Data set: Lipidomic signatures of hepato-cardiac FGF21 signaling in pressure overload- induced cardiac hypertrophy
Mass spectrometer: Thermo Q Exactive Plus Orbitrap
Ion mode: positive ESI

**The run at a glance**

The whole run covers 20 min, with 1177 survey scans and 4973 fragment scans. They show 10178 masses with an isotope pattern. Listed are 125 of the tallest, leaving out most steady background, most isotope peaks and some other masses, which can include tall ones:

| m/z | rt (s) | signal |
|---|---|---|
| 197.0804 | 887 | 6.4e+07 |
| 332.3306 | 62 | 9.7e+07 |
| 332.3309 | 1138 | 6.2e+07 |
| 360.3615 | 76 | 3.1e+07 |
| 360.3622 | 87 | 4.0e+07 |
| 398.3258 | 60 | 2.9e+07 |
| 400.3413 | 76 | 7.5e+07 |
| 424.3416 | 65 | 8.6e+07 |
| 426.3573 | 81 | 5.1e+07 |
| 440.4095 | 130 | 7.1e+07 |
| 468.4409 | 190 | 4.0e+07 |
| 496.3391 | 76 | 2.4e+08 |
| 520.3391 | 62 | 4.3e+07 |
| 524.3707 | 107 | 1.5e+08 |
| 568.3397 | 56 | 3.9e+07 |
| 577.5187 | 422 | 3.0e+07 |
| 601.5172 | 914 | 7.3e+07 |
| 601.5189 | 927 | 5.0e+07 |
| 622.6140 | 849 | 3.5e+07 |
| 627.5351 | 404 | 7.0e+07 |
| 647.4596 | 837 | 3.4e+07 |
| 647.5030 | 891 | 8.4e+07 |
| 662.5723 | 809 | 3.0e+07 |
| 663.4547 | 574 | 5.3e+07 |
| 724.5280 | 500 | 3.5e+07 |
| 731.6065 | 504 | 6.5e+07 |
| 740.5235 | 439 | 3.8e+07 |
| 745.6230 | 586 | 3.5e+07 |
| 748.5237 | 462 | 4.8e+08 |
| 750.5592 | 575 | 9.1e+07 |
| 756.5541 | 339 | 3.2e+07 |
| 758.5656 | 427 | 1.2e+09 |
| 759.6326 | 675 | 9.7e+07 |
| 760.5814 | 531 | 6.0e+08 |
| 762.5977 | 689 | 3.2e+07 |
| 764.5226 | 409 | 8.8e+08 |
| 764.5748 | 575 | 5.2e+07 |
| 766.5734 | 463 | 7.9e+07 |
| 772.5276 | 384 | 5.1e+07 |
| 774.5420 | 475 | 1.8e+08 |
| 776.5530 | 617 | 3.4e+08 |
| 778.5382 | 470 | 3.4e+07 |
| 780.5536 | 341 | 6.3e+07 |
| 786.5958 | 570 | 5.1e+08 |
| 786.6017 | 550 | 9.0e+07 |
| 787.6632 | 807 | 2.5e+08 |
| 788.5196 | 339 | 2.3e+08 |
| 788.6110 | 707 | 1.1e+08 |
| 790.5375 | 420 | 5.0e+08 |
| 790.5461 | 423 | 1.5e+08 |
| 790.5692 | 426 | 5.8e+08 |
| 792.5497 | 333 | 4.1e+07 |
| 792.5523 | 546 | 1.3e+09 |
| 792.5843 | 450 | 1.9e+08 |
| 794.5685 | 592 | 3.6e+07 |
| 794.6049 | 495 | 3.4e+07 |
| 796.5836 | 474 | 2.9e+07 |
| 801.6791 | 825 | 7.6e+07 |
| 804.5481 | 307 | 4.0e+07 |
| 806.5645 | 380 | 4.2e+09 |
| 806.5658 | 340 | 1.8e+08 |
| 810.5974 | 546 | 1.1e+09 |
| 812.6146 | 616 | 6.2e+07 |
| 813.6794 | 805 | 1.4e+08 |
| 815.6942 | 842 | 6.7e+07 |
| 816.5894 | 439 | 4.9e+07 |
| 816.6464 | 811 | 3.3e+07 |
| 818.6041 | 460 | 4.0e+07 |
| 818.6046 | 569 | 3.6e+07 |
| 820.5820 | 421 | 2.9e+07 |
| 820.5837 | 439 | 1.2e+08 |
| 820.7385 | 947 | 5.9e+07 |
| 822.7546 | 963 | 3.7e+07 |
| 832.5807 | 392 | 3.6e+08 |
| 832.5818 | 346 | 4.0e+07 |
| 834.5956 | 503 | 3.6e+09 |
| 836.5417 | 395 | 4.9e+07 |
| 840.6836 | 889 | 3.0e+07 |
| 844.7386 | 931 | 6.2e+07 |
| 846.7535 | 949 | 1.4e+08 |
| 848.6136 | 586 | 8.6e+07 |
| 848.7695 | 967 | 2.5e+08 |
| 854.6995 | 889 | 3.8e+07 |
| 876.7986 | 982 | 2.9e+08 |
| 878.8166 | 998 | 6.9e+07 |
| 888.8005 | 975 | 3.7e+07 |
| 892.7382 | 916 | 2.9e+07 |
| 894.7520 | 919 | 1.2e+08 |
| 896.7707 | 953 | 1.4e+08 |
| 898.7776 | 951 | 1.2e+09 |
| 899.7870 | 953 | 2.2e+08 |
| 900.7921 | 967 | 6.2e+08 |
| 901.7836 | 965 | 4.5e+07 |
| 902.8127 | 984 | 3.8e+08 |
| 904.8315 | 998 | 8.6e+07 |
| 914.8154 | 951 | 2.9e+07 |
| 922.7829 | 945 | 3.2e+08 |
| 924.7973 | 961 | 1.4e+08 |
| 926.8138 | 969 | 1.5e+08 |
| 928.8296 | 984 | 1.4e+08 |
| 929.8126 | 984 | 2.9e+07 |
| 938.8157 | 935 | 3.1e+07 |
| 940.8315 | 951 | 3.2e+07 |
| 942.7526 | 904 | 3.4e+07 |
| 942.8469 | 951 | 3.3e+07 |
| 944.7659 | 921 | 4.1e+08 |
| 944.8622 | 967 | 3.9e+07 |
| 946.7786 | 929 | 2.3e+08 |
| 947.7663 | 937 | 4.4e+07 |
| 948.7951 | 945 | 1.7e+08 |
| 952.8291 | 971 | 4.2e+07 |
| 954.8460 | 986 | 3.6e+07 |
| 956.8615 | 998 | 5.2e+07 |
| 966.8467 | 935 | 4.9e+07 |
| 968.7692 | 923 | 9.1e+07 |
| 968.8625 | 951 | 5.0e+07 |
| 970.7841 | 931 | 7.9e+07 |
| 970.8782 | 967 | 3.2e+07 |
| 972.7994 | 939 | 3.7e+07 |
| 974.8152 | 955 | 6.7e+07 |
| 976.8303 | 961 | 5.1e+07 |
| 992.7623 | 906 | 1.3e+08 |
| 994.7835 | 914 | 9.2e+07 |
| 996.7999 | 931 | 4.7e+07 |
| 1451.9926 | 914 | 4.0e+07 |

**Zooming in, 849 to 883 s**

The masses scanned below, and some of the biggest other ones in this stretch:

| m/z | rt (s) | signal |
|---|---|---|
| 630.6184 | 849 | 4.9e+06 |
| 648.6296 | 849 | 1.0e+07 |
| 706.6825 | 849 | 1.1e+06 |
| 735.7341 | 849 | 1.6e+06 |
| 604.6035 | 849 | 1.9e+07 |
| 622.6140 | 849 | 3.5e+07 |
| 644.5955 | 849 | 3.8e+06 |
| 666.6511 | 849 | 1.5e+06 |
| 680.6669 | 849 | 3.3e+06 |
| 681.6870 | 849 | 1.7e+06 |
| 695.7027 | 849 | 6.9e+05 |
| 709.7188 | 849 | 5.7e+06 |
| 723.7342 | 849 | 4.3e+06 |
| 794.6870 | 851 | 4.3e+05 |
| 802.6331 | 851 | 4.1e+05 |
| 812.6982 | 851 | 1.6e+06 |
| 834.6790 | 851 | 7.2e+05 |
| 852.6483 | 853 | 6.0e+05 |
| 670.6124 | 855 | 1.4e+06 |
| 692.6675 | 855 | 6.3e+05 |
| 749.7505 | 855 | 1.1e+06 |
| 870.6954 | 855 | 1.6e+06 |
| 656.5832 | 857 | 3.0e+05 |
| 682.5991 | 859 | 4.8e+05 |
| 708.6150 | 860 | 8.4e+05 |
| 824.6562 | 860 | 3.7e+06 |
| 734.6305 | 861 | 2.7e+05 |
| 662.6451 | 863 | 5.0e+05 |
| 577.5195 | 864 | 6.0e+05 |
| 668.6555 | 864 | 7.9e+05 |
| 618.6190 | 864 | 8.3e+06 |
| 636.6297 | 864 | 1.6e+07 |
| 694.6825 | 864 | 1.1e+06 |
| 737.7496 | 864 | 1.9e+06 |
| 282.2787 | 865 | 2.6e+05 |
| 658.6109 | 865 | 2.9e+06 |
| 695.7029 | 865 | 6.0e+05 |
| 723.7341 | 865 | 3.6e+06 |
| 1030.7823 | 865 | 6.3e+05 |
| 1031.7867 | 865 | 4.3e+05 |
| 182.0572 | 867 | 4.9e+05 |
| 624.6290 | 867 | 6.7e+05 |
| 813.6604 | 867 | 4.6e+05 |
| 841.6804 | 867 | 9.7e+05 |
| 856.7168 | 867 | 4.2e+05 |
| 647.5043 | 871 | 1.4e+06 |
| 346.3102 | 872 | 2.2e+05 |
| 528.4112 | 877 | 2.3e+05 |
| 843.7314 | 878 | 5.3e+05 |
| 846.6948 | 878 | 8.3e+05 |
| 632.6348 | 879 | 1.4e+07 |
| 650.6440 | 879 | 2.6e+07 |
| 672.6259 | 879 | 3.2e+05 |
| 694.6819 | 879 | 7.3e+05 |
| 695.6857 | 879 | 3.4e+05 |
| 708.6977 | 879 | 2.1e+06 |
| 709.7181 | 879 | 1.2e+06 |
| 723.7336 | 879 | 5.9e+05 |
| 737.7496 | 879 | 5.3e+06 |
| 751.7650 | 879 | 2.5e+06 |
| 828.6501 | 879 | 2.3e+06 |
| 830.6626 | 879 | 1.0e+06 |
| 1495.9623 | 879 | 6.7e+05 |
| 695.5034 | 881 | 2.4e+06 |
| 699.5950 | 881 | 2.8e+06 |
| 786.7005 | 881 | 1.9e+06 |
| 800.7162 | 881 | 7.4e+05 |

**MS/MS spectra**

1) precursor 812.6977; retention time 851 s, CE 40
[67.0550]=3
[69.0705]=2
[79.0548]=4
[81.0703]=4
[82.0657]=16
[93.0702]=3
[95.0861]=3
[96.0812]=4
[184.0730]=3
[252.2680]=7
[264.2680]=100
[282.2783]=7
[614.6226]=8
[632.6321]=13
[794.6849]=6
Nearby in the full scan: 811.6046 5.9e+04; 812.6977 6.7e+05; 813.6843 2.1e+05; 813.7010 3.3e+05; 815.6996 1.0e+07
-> hexosylceramide; HexCer 18:1;O2/24:0; C48H93NO8; [M+H]+.
Peak formulas, by exact mass:
79.0548: C6H7+
82.0657: C5H8N+
96.0812: C6H10N+
252.2680: C17H34N+
264.2680: C18H34N+
614.6226: C42H80NO+ (C6H14O7 lost)
794.6849: C48H92NO7+ (H2O lost)

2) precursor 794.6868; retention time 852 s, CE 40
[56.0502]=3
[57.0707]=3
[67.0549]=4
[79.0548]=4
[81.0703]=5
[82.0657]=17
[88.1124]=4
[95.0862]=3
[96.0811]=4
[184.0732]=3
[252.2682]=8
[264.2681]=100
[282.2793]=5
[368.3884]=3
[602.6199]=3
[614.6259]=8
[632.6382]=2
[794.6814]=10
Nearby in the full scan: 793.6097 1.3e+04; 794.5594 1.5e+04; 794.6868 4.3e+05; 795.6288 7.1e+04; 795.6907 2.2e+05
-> Appears at about the same time as scan 1, and together they fit one molecule, C48H93NO8, as [M+H]+ there and [M+H-H2O]+ here. That would make the ion C48H92NO7+.
Peak formulas, by exact mass:
67.0549: C5H7+
81.0703: C6H9+
82.0657: C5H8N+
88.1124: C5H14N+
96.0811: C6H10N+
252.2682: C17H34N+
264.2681: C18H34N+
282.2793: C18H36NO+
614.6259: C42H80NO+ (C6H12O6 lost)
794.6814: C48H92NO7+ precursor

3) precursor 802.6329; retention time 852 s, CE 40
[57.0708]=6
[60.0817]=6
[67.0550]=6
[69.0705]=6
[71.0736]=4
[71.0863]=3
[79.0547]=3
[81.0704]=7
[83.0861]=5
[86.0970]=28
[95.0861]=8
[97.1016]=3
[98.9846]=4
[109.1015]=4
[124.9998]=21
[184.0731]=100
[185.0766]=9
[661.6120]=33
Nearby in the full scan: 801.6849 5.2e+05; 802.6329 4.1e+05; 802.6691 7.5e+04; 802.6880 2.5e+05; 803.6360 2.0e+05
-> Ion formula C45H89NO8P+; adduct and structure open. (p = 1.00). Likely class: Glycerophospholipids.
Peak formulas, by exact mass:
57.0708: C4H9+
60.0817: C3H10N+
67.0550: C5H7+
69.0705: C5H9+
81.0704: C6H9+
83.0861: C6H11+
86.0970: C5H12N+
95.0861: C7H11+
124.9998: C2H6O4P+
184.0731: C5H15NO4P+
661.6120: C43H81O4+ (C2H8NO4P lost)

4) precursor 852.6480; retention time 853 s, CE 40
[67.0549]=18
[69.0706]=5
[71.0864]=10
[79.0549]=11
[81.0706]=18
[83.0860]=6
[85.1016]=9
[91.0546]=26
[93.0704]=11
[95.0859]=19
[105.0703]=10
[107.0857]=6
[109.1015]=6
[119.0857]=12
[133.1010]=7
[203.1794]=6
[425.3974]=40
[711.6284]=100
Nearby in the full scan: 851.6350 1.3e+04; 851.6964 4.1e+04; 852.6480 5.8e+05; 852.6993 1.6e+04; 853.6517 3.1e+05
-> Fragments are those of a phosphatidylethanolamine. Mass fits PE 44:4, C49H90NO8P, as [M+H]+.
Peak formulas, by exact mass:
67.0549: C5H7+
69.0706: C5H9+
71.0864: C5H11+
79.0549: C6H7+
81.0706: C6H9+
83.0860: C6H11+
85.1016: C6H13+
91.0546: C7H7+
93.0704: C7H9+
95.0859: C7H11+
105.0703: C8H9+
107.0857: C8H11+
109.1015: C8H13+
119.0857: C9H11+
133.1010: C10H13+
203.1794: C15H23+
711.6284: C47H83O4+ (C2H8NO4P lost)

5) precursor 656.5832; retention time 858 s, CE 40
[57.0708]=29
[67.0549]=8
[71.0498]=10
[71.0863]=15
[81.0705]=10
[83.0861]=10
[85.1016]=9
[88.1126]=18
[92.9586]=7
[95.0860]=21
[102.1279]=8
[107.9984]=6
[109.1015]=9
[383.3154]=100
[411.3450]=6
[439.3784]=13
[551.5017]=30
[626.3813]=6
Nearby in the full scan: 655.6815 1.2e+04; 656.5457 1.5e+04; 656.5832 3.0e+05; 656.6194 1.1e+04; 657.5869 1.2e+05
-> Likely formula C39H74O6 ([M+NH4]+, ion C39H78NO6+). (p = 0.96). Likely class: Glycerolipids.
Peak formulas, by exact mass:
57.0708: C4H9+
67.0549: C5H7+
71.0498: C4H7O+
71.0863: C5H11+
81.0705: C6H9+
83.0861: C6H11+
85.1016: C6H13+
95.0860: C7H11+
109.1015: C8H13+
383.3154: C23H43O4+
439.3784: C27H51O4+

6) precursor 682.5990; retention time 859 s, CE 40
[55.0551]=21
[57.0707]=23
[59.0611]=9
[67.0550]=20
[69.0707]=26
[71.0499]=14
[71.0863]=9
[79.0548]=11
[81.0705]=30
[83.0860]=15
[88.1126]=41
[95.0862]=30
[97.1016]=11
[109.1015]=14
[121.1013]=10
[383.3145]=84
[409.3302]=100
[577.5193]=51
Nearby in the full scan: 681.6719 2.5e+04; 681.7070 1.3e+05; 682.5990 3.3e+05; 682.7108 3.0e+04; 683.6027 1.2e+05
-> Ion formula C41H80NO6+; adduct and structure open. (p = 0.99). Likely class: Glycerolipids.
Peak formulas, by exact mass:
55.0551: C4H7+
57.0707: C4H9+
67.0550: C5H7+
69.0707: C5H9+
71.0499: C4H7O+
71.0863: C5H11+
79.0548: C6H7+
81.0705: C6H9+
83.0860: C6H11+
95.0862: C7H11+
97.1016: C7H13+
109.1015: C8H13+
121.1013: C9H13+
409.3302: C25H45O4+
577.5193: C37H69O4+ (C4H11NO2 lost)

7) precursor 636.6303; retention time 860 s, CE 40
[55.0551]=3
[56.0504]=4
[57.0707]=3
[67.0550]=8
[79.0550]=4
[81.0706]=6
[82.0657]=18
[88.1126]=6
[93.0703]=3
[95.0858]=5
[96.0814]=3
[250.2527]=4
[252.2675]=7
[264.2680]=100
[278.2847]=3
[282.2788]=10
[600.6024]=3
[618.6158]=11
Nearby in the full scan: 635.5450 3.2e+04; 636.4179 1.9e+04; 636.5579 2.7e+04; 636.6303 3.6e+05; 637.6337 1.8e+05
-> [M+H]+ of Cer 18:1;O2/23:0, C41H81NO3 (rule-based lipid annotation).
Peak formulas, by exact mass:
56.0504: C3H6N+
67.0550: C5H7+
79.0550: C6H7+
81.0706: C6H9+
82.0657: C5H8N+
88.1126: C5H14N+
95.0858: C7H11+
250.2527: C17H32N+
264.2680: C18H34N+
282.2788: C18H36NO+

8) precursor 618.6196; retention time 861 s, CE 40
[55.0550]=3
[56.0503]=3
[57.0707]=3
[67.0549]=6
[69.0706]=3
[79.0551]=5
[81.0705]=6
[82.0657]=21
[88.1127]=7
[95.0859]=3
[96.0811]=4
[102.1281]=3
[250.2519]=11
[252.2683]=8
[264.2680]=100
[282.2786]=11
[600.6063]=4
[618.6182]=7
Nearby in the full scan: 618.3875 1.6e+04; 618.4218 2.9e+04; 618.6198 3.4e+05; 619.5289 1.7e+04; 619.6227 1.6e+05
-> Appears at about the same time as scan 7, and together they fit one molecule, C41H81NO3, as [M+H]+ there and [M+H-H2O]+ here. The fragments point to ceramide: Cer 18:1;O2/23:0, C41H81NO3, [M+H-H2O]+.
Peak formulas, by exact mass:
67.0549: C5H7+
79.0551: C6H7+
81.0705: C6H9+
82.0657: C5H8N+
88.1127: C5H14N+
252.2683: C17H34N+
264.2680: C18H34N+
282.2786: C18H36NO+
618.6182: C41H80NO2+ precursor

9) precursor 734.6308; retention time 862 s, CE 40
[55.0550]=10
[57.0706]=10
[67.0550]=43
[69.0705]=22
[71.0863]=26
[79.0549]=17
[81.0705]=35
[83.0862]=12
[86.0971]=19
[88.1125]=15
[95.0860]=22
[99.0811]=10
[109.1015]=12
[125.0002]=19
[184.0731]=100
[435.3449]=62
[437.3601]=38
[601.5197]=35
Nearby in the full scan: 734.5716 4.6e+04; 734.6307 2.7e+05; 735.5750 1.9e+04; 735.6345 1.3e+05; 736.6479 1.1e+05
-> Formula only (level 4): ion C45H84NO6+; adduct uncertain.
Peak formulas, by exact mass:
55.0550: C4H7+
57.0706: C4H9+
67.0550: C5H7+
69.0705: C5H9+
71.0863: C5H11+
79.0549: C6H7+
81.0705: C6H9+
83.0862: C6H11+
86.0971: C5H12N+
88.1125: C5H14N+
95.0860: C7H11+
99.0811: C6H11O+
109.1015: C8H13+
601.5197: C39H69O4+ (C6H15NO2 lost)

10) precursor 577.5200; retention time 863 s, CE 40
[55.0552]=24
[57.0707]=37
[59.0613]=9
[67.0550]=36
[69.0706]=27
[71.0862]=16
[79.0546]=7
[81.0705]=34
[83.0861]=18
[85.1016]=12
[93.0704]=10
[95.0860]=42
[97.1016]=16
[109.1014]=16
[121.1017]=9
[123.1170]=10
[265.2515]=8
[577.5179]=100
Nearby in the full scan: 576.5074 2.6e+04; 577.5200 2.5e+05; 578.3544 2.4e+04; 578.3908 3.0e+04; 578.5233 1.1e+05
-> Ion formula C37H69O4+; adduct and structure open. (p = 1.00). Likely class: Glycerolipids.
Peak formulas, by exact mass:
55.0552: C4H7+
57.0707: C4H9+
67.0550: C5H7+
69.0706: C5H9+
71.0862: C5H11+
79.0546: C6H7+
81.0705: C6H9+
83.0861: C6H11+
85.1016: C6H13+
93.0704: C7H9+
95.0860: C7H11+
97.1016: C7H13+
109.1014: C8H13+
121.1017: C9H13+
123.1170: C9H15+
577.5179: C37H69O4+ precursor

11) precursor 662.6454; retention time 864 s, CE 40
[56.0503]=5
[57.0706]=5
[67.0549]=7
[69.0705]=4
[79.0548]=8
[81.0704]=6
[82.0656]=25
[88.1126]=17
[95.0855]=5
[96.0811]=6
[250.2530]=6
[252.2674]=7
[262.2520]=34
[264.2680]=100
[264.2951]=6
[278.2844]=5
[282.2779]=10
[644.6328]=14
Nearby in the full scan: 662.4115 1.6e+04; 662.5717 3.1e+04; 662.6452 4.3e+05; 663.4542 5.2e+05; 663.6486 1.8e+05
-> Lipid: Cer 43:2;O2 (C43H83NO3, [M+H]+).
Peak formulas, by exact mass:
56.0503: C3H6N+
57.0706: C4H9+
67.0549: C5H7+
69.0705: C5H9+
79.0548: C6H7+
81.0704: C6H9+
82.0656: C5H8N+
88.1126: C5H14N+
95.0855: C7H11+
96.0811: C6H10N+
250.2530: C17H32N+
264.2680: C18H34N+
278.2844: C19H36N+
644.6328: C43H82NO2+ (H2O lost)

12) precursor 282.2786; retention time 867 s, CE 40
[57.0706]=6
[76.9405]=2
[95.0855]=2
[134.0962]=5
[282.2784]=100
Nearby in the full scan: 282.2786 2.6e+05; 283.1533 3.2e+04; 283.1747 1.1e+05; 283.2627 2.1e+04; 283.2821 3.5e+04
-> Ion formula C18H36NO+; adduct and structure open. (p = 0.95).
Peak formulas, by exact mass:
57.0706: C4H9+
95.0855: C7H11+ (C11H25NO lost)
282.2784: C18H36NO+ precursor

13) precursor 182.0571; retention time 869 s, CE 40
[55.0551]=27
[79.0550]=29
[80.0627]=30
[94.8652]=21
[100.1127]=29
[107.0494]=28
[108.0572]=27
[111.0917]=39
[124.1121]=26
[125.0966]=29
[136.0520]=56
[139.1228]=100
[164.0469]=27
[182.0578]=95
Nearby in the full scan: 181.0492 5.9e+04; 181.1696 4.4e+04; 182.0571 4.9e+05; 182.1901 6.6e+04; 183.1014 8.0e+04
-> Best ion formula, uncertain: C7H8N3O3+. A better scan would help confirm this.

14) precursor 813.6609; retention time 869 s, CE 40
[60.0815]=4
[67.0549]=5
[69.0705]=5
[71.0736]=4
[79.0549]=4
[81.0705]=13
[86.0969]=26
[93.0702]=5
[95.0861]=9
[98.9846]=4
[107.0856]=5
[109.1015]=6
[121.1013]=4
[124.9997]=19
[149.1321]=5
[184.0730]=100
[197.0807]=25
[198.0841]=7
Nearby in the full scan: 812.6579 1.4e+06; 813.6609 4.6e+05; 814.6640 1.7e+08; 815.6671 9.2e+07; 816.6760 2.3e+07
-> By mass alone: 109.1015 C8H13+, 107.0856 C8H11+, 95.0861 C7H11+, 86.0969 C5H12N+, 81.0705 C6H9+, 67.0549 C5H7+. No formula scored well. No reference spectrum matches.

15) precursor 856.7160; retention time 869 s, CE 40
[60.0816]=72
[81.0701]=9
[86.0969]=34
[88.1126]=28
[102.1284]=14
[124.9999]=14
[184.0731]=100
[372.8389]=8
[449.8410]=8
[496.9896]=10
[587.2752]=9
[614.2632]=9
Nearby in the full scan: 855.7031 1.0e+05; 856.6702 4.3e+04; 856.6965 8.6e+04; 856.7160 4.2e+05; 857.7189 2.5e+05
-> Lipid: PC O-42:2 (C50H98NO7P, [M+H]+).
Peak formulas, by exact mass:
60.0816: C3H10N+
81.0701: C6H9+
86.0969: C5H12N+
88.1126: C5H14N+
102.1284: C6H16N+
124.9999: C2H6O4P+
184.0731: C5H15NO4P+

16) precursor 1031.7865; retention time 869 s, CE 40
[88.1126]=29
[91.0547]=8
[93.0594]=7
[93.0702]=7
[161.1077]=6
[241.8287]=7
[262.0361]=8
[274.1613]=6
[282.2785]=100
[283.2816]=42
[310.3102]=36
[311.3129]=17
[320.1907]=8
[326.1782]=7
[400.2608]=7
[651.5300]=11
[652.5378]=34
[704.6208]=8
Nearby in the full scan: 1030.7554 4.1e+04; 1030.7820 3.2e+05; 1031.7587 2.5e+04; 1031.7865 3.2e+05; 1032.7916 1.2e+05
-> By mass alone: 161.1077 C10H13N2+, 93.0702 C7H9+, 91.0547 C7H7+, 88.1126 C5H14N+. No formula scored well. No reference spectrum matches.

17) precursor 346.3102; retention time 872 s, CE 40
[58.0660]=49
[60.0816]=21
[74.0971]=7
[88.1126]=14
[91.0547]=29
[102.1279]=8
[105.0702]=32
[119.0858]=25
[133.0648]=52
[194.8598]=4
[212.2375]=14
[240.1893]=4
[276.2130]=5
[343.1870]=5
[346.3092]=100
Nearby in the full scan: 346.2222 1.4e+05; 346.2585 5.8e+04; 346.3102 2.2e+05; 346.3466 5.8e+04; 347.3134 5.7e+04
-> Ion formula C23H40NO+; adduct and structure open. (p = 0.98).
Peak formulas, by exact mass:
58.0660: C3H8N+
60.0816: C3H10N+
74.0971: C4H12N+
88.1126: C5H14N+
91.0547: C7H7+
102.1279: C6H16N+
105.0702: C8H9+
119.0858: C9H11+
133.0648: C9H9O+
212.2375: C14H30N+ (C9H10O lost)
346.3092: C23H40NO+ precursor

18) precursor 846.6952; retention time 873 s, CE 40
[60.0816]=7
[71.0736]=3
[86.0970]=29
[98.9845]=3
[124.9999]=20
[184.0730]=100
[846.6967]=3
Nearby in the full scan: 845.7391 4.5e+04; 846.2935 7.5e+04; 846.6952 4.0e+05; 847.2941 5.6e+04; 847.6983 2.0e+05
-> phosphatidylcholine; PC 40:0; C48H96NO8P; [M+H]+.
Peak formulas, by exact mass:
60.0816: C3H10N+
86.0970: C5H12N+
124.9999: C2H6O4P+
184.0730: C5H15NO4P+
846.6967: C48H97NO8P+ precursor

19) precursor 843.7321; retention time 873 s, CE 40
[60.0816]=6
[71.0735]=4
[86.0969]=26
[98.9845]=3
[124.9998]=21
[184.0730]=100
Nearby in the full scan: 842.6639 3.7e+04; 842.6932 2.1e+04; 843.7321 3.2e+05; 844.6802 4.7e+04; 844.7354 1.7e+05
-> [M+H]+ of SM 44:1;O2, C49H99N2O6P (rule-based lipid annotation).
Peak formulas, by exact mass:
60.0816: C3H10N+
86.0969: C5H12N+
124.9998: C2H6O4P+
184.0730: C5H15NO4P+

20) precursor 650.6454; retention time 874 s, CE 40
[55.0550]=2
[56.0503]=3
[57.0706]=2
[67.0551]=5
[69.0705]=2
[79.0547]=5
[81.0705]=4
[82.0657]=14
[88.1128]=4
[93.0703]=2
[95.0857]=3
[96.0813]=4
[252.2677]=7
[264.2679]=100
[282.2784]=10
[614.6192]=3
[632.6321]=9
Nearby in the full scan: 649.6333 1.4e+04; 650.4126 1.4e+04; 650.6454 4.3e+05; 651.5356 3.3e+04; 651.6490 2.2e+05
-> Level 3: Cer 18:1;O2/24:0 | C42H83NO3 | [M+H]+.
Peak formulas, by exact mass:
67.0551: C5H7+
79.0547: C6H7+
81.0705: C6H9+
82.0657: C5H8N+
96.0813: C6H10N+
264.2679: C18H34N+
282.2784: C18H36NO+

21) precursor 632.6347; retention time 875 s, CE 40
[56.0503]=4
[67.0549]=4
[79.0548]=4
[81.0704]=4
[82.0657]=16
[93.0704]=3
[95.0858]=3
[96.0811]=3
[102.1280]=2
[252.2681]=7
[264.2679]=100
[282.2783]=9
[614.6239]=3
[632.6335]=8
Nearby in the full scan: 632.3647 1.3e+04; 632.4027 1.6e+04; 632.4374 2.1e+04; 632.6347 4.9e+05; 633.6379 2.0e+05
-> Comes out with scan 20, and together they fit one molecule, C42H83NO3, as [M+H]+ there and [M+H-H2O]+ here. Cer 18:1;O2/24:0, C42H83NO3, [M+H-H2O]+; ceramide by its class-specific fragments.
Peak formulas, by exact mass:
56.0503: C3H6N+
67.0549: C5H7+
82.0657: C5H8N+
252.2681: C17H34N+
264.2679: C18H34N+
632.6335: C42H82NO2+ precursor

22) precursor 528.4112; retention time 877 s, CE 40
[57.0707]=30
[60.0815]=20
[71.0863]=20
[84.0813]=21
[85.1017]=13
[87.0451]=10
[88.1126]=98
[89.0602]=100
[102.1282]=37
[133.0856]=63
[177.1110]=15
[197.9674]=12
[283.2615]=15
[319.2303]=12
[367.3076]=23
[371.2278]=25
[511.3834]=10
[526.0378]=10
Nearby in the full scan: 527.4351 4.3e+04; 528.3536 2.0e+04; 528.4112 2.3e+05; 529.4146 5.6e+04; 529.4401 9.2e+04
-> Ion formula C26H58NO9+; adduct and structure open. (p = 0.92).
Peak formulas, by exact mass:
57.0707: C4H9+
71.0863: C5H11+
85.1017: C6H13+
87.0451: C4H7O2+
89.0602: C4H9O2+
133.0856: C6H13O3+
371.2278: C16H35O9+ (C10H23N lost)
511.3834: C26H55O9+ (NH3 lost)

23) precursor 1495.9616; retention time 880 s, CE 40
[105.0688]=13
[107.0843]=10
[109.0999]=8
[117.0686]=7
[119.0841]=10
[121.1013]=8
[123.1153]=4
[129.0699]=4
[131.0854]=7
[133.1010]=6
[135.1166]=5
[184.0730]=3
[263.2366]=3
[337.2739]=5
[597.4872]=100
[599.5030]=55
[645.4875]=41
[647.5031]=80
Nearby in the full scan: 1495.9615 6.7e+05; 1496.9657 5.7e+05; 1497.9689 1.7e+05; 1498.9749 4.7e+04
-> Ion formula C85H141O17P2+; adduct and structure open. Much of the strong signal is not assigned to this ion.

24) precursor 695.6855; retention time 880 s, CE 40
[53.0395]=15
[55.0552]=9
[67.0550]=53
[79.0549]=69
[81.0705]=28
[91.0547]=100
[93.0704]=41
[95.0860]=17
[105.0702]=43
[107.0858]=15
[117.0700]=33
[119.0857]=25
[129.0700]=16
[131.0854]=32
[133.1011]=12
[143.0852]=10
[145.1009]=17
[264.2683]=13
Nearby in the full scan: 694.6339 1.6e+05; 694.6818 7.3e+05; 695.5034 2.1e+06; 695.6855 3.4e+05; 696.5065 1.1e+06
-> By mass alone: 145.1009 C11H13+, 143.0852 C11H11+, 133.1011 C10H13+, 131.0854 C10H11+, 129.0700 C10H9+, 119.0857 C9H11+, 117.0700 C9H9+, 107.0858 C8H11+, 105.0702 C8H9+, 95.0860 C7H11+, 93.0704 C7H9+, 91.0547 C7H7+, 81.0705 C6H9+, 79.0549 C6H7+, 67.0550 C5H7+, 55.0552 C4H7+, 53.0395 C4H5+. No formula scored well. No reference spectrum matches. The spectrum may be mixed.

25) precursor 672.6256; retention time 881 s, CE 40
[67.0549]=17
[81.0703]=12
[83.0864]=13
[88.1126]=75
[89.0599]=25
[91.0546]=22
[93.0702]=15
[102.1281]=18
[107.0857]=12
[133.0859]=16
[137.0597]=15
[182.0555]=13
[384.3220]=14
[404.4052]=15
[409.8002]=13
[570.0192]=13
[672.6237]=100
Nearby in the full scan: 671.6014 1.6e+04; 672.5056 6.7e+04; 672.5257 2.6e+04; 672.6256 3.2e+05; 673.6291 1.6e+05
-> Elutes with scan 20, and together they fit one molecule, C42H83NO3, as [M+H]+ there and [M+Na]+ here. Going by this scan only: By mass alone: 107.0857 C8H11+, 102.1281 C6H16N+, 93.0702 C7H9+, 91.0546 C7H7+, 89.0599 C4H9O2+, 88.1126 C5H14N+, 83.0864 C6H11+, 81.0703 C6H9+, 67.0549 C5H7+. No formula scored well. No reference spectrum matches.

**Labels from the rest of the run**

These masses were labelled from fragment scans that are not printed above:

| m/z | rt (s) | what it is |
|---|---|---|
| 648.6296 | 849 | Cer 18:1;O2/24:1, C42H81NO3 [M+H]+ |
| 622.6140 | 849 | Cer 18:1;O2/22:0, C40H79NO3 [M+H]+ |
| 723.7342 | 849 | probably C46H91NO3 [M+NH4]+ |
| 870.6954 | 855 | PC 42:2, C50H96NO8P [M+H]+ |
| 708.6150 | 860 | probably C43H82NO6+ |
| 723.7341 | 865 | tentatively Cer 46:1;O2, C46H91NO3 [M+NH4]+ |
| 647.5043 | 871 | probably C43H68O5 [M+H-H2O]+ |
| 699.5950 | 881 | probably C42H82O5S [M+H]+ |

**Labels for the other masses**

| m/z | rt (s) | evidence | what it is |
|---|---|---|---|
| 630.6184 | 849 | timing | probably [M+H-H2O]+ of the molecule that gives 648.6296 (Cer 18:1;O2/24:1) |
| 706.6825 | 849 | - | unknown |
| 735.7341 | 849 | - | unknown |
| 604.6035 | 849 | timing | probably [M+H-H2O]+ of the molecule that gives 622.6140 (Cer 18:1;O2/22:0) |
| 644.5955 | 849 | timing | probably [M+Na]+ of the molecule that gives 622.6140 (Cer 18:1;O2/22:0) |
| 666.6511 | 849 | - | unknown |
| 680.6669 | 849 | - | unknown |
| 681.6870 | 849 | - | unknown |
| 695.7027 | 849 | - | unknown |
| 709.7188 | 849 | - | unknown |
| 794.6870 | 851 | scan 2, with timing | probably [M+H-H2O]+ of the molecule that gives 812.6982 (HexCer 18:1;O2/24:0) |
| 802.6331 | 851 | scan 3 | C45H89NO8P+ |
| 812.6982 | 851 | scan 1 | HexCer 18:1;O2/24:0, C48H93NO8 [M+H]+ |
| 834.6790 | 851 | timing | probably [M+Na]+ of the molecule that gives 812.6982 (HexCer 18:1;O2/24:0) |
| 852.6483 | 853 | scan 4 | PE 44:4, C49H90NO8P [M+H]+ |
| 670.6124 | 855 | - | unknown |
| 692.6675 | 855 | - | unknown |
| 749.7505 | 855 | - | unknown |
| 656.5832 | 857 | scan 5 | probably C39H74O6 [M+NH4]+ |
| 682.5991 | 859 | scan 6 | C41H80NO6+ |
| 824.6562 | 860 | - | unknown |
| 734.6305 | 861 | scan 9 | C45H84NO6+ |
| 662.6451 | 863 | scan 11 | Cer 43:2;O2, C43H83NO3 [M+H]+ |
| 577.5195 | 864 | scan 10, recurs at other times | C37H69O4+ (perhaps background, or a peak's tail) |
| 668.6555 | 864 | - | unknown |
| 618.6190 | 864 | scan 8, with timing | probably [M+H-H2O]+ of the molecule that gives 636.6297 (Cer 18:1;O2/23:0) |
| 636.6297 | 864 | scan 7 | Cer 18:1;O2/23:0, C41H81NO3 [M+H]+ |
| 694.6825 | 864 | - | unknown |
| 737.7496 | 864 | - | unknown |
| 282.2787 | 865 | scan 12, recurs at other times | C18H36NO+ (perhaps background, or a peak's tail) |
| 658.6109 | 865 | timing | probably [M+Na]+ of the molecule that gives 636.6297 (Cer 18:1;O2/23:0) |
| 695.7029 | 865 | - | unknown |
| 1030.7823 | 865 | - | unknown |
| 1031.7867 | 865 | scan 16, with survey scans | probably an isotope peak of 1030.7823 |
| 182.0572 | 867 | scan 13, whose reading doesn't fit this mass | unknown |
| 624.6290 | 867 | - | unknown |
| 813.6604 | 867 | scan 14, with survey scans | probably an isotope peak of 812.6575 |
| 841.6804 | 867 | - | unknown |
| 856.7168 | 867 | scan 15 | PC O-42:2, C50H98NO7P [M+H]+ |
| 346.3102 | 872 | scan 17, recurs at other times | C23H40NO+ (perhaps background, or a peak's tail) |
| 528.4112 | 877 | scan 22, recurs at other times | C26H58NO9+ (perhaps background, or a peak's tail) |
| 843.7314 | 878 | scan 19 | SM 44:1;O2, C49H99N2O6P [M+H]+ |
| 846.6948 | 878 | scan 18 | PC 40:0, C48H96NO8P [M+H]+ |
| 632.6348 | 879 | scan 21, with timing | probably [M+H-H2O]+ of the molecule that gives 650.6440 (Cer 18:1;O2/24:0) |
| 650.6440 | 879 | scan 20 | Cer 18:1;O2/24:0, C42H83NO3 [M+H]+ |
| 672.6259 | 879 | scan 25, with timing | probably [M+Na]+ of the molecule that gives 650.6440 (Cer 18:1;O2/24:0) |
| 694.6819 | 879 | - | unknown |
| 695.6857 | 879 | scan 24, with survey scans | probably an isotope peak of 694.6819 |
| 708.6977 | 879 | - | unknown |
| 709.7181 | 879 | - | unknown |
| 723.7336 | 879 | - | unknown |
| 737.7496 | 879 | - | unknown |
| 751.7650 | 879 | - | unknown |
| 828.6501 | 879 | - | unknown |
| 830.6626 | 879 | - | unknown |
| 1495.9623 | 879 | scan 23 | probably C85H141O17P2+ (the spectrum may be mixed) |
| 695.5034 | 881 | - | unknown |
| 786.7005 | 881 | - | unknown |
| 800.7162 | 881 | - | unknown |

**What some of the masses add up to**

- At 849 s, 2 masses probably come from one molecule, Cer 18:1;O2/24:1 (C42H81NO3): 648.6296 [M+H]+ and 630.6184 [M+H-H2O]+.
- At 849 s, 3 masses probably come from one molecule, Cer 18:1;O2/22:0 (C40H79NO3): 622.6140 [M+H]+, 644.5955 [M+Na]+ and 604.6035 [M+H-H2O]+.
- At 851 s, 3 masses probably come from one molecule, HexCer 18:1;O2/24:0 (C48H93NO8): 812.6982 [M+H]+, 834.6790 [M+Na]+ and 794.6870 [M+H-H2O]+.
- At 864 s, 3 masses probably come from one molecule, Cer 18:1;O2/23:0 (C41H81NO3): 636.6297 [M+H]+, 658.6109 [M+Na]+ and 618.6190 [M+H-H2O]+.
- At 879 s, 3 masses probably come from one molecule, Cer 18:1;O2/24:0 (C42H83NO3): 650.6440 [M+H]+, 672.6259 [M+Na]+ and 632.6348 [M+H-H2O]+.